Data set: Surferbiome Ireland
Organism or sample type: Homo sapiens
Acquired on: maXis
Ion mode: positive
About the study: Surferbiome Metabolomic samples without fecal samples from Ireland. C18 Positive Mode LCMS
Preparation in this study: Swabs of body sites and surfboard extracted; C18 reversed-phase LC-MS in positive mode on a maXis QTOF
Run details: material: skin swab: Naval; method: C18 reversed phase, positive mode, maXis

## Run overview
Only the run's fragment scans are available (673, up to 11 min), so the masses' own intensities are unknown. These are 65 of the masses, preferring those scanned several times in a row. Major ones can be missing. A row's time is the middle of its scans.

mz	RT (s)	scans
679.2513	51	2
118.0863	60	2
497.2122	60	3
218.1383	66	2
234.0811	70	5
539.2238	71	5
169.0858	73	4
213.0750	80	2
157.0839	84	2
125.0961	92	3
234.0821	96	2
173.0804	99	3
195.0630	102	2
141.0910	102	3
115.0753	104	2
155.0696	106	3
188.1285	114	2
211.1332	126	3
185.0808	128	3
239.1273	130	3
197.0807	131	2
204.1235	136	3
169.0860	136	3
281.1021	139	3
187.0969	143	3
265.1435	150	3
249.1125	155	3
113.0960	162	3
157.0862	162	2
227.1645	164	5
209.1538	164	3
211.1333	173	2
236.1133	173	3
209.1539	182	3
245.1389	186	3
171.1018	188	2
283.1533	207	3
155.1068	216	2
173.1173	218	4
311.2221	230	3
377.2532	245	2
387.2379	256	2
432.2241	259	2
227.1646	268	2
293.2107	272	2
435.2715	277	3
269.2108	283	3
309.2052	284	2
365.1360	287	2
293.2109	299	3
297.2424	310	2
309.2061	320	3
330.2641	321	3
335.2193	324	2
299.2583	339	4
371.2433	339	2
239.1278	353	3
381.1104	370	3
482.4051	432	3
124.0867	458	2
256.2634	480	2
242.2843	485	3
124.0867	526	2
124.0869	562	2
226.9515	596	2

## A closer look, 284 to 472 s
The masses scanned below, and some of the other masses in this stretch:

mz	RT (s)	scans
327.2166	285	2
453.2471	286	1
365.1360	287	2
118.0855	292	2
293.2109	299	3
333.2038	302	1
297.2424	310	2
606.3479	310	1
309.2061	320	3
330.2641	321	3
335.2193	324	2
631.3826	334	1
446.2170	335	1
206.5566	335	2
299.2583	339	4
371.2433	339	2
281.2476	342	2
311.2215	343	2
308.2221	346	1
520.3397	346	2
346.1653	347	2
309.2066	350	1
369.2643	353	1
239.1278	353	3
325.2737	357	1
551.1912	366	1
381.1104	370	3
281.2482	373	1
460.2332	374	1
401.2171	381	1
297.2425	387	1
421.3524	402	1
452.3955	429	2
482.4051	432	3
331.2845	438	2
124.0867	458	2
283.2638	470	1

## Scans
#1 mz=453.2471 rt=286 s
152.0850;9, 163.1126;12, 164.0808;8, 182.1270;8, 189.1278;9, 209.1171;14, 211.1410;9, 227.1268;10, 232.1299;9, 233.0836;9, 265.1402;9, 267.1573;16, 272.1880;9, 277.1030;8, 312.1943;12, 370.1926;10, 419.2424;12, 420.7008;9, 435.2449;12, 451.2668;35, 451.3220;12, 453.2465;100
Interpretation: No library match. No formula scored well. Low-mass fragments fit 163.1126 C11H15O+.

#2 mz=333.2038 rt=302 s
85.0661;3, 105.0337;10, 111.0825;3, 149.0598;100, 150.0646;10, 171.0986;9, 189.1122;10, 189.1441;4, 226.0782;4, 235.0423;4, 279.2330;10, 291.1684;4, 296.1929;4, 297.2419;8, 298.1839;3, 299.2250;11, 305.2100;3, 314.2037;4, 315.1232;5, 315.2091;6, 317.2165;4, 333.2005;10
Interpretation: Ion formula probably C18H30NaO4+. This ion alone may not settle the call.

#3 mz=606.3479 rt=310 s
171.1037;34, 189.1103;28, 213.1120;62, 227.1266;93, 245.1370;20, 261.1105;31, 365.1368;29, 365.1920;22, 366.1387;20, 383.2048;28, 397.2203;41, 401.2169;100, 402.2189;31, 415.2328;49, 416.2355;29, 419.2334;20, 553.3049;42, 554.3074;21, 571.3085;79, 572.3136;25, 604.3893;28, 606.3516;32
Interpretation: Fragment formulas: 571.3085 C29H47O11+, 401.2169 C20H33O8+, 227.1266 C12H19O4+, 213.1120 C11H17O4+. Composition C29H52NO12+; not identified further. Class: Glycerolipids.

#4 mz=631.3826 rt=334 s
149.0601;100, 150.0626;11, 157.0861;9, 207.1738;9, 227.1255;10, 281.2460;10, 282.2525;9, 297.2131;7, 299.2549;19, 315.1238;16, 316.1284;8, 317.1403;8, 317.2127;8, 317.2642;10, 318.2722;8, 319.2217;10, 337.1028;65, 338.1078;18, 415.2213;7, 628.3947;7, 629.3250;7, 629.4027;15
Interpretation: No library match. No formula scored well.

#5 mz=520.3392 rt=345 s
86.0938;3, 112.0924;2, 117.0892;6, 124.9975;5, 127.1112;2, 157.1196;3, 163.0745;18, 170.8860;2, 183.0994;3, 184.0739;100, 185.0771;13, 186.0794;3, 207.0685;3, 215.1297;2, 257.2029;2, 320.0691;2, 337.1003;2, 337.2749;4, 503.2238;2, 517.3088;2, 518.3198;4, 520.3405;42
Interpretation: Assigned product ions: 184.0739 C5H15NO4P+, 163.0745 C10H11O2+. Tentatively the lipid LPC 18:2 (C26H50NO7P, [M+H]+).

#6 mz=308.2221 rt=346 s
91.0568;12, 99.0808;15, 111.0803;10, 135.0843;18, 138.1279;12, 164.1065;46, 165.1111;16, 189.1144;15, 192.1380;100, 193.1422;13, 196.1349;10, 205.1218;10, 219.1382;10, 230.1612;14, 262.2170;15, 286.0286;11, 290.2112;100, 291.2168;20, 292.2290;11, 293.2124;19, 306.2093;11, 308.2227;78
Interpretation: Fragments: 290.2112 C18H28NO2+, 192.1380 C12H18NO+, 164.1065 C10H14NO+. C18H30NO3+; most likely C18H29NO3 as [M+H]+. No structure assigned.

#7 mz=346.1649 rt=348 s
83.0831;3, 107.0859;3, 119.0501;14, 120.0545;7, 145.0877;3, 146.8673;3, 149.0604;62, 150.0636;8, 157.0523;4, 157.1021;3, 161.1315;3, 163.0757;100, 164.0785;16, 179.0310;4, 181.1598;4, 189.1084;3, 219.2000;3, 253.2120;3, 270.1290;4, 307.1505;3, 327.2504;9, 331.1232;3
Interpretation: Assigned ions: 163.0757 C10H11O2+, 149.0604 C9H9O2+, 119.0501 C8H7O+. C19H24NO5+; most likely C19H20O5 as [M+NH4]+. No structure assigned. Class: Benzene and substituted derivatives.
Possible structures for C19H20O5 [M+NH4]+ (probability): 2-(2-benzoyloxyethoxy)ethyl 4-methylbenzoate, Cc1ccc(C(=O)OCCOCCOC(=O)c2ccccc2)cc1 (0.39); Cc1cccc(C(=O)OCCOCCOC(=O)c2ccccc2)c1 (in silico) (0.04); something else (0.57)

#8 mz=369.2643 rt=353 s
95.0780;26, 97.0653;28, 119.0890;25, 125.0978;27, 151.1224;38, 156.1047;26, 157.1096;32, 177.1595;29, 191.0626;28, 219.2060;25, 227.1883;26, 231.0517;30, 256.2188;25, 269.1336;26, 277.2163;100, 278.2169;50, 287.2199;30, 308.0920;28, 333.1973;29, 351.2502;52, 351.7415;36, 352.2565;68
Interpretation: Peaks explained: 287.2199 C16H31O4+, 277.2163 C18H29O2+, 97.0653 C6H9O+. Composition C21H37O5+; not identified further. Much of the strong signal is not assigned to this ion.

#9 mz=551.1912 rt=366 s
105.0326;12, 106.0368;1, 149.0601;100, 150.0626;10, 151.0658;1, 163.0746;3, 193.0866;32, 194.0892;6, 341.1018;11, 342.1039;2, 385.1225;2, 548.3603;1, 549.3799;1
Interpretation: Fragments: 341.1018 C19H17O6+, 193.0866 C11H13O3+, 149.0601 C9H9O2+, 105.0326 C7H5O+. C30H31O10+; most likely C30H30O10 as [M+H]+. No structure assigned. Class: Benzene and substituted derivatives.
Possible structures for C30H30O10 [M+H]+ (probability): O=C(OCCOCCOC(=O)c1ccccc1C(=O)OCCOCCOC(=O)c1ccccc1)c1ccccc1 (in silico) (0.22); something else (0.78)

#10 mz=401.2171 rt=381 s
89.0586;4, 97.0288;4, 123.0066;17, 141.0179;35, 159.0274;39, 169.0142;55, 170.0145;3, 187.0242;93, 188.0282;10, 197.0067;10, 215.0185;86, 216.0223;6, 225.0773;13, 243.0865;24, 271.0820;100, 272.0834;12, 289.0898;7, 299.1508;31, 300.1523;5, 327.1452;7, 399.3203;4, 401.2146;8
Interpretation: Fragment formulas: 271.0820 C12H15O7+, 215.0185 C8H7O7+, 187.0242 C7H7O6+, 169.0142 C7H5O5+. C20H33O8+; most likely C20H32O8 as [M+H]+. No structure assigned. Class: Carboxylic acids and derivatives.

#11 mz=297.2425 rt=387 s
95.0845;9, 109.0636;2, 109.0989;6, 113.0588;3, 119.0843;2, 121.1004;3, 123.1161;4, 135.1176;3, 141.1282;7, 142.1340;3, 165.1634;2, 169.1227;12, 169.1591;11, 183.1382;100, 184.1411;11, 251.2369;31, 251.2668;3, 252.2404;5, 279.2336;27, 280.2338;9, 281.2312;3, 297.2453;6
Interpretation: Fragments: 279.2336 C18H31O2+, 251.2369 C17H31O+, 183.1382 C11H19O2+. Composition C18H33O3+; not identified further.

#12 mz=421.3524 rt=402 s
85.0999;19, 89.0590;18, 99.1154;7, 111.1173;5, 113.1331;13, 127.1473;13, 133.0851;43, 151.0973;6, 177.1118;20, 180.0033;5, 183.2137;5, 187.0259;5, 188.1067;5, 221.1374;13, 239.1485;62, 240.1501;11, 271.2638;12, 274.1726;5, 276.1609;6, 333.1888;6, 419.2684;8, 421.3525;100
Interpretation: Assigned ions: 239.1485 C10H23O6+, 127.1473 C9H19+, 113.1331 C8H17+. C23H49O6+; most likely C23H48O6 as [M+H]+. No structure assigned. Class: Organooxygen compounds.
Possible structures for C23H48O6 [M+H]+ (probability): 2-[2-[2-[2-(2-tridecoxyethoxy)ethoxy]ethoxy]ethoxy]ethanol, CCCCCCCCCCCCCOCCOCCOCCOCCOCCO (0.46); CC(C)CC(C)CC(C)CC(C)COCCOCCOCCOCCOCCO (0.04); CC(C)CC(C)CCCC(C)CCOCCOCCOCCOCCOCCO (0.03); something else (0.47)

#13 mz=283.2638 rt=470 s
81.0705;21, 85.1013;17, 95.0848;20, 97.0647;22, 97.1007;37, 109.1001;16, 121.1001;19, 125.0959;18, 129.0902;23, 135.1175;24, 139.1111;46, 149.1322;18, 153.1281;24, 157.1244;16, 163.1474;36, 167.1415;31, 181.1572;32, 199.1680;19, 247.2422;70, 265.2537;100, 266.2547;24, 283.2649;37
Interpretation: Fragment formulas: 265.2537 C18H33O+, 247.2422 C18H31+, 153.1281 C10H17O+, 139.1111 C9H15O+, 135.1175 C10H15+, 97.1007 C7H13+. C18H35O2+; most likely C18H34O2 as [M+H]+. No structure assigned.

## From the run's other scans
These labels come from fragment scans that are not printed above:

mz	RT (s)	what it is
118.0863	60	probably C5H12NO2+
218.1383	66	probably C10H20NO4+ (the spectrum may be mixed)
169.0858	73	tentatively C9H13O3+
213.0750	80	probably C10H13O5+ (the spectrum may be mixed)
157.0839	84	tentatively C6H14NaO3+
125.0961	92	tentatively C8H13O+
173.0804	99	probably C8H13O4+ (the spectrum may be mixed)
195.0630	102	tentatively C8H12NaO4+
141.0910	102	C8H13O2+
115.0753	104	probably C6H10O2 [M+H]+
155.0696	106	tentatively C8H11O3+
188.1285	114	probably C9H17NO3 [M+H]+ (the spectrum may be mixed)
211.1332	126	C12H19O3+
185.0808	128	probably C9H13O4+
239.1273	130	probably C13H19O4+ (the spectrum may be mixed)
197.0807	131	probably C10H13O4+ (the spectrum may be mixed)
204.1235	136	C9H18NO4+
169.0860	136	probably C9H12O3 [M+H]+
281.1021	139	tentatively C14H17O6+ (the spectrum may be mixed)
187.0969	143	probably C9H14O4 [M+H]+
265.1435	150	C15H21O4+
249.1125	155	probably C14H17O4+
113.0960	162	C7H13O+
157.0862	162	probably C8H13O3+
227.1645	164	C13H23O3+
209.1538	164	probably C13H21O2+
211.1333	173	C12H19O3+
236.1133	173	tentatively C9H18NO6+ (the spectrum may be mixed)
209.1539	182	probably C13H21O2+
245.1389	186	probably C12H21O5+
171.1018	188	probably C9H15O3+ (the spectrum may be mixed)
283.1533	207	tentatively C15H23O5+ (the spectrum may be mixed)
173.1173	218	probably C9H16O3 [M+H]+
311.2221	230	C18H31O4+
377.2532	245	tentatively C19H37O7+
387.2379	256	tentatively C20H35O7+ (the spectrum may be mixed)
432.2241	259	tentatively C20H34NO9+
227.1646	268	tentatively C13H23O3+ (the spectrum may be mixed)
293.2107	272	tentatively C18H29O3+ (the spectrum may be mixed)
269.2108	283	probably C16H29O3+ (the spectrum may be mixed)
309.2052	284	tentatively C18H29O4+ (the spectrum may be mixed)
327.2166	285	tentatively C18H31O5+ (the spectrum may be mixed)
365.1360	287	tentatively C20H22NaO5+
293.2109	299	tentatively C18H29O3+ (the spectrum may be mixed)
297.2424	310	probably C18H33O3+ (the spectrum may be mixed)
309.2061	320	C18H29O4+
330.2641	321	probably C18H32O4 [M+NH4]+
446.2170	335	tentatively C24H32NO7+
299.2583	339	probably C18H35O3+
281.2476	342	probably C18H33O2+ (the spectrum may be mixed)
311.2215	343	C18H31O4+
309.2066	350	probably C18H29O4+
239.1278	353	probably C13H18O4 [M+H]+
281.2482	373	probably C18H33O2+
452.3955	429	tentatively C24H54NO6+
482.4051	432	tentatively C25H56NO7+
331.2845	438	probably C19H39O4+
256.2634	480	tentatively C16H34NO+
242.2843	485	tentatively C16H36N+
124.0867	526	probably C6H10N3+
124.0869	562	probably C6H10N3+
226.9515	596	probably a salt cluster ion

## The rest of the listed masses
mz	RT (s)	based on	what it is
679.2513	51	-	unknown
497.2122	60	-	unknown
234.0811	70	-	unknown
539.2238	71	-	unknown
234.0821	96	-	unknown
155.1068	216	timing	probably [M+H-H2O]+ of the molecule that gives 173.1173 (C9H16O3)
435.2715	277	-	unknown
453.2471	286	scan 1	unknown
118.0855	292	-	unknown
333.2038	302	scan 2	tentatively C18H30NaO4+
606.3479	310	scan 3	C29H52NO12+
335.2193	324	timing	probably [M+Na]+ of the molecule that gives 330.2641 (C18H32O4)
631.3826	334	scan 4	unknown
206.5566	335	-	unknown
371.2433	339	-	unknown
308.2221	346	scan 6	probably C18H29NO3 [M+H]+
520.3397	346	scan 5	tentatively LPC 18:2, C26H50NO7P [M+H]+
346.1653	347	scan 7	probably C19H20O5 [M+NH4]+
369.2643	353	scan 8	probably C21H37O5+ (the spectrum may be mixed)
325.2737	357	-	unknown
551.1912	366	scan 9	probably C30H30O10 [M+H]+
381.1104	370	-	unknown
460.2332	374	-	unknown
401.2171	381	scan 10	probably C20H32O8 [M+H]+
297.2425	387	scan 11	C18H33O3+
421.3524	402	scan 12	probably C23H48O6 [M+H]+
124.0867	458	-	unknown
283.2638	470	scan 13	probably C18H34O2 [M+H]+

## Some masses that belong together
- At 218 s, 2 masses probably come from one molecule, C9H16O3: 173.1173 [M+H]+ and 155.1068 [M+H-H2O]+.
- At 321 s, 2 masses probably come from one molecule, C18H32O4: 330.2641 [M+NH4]+ and 335.2193 [M+Na]+.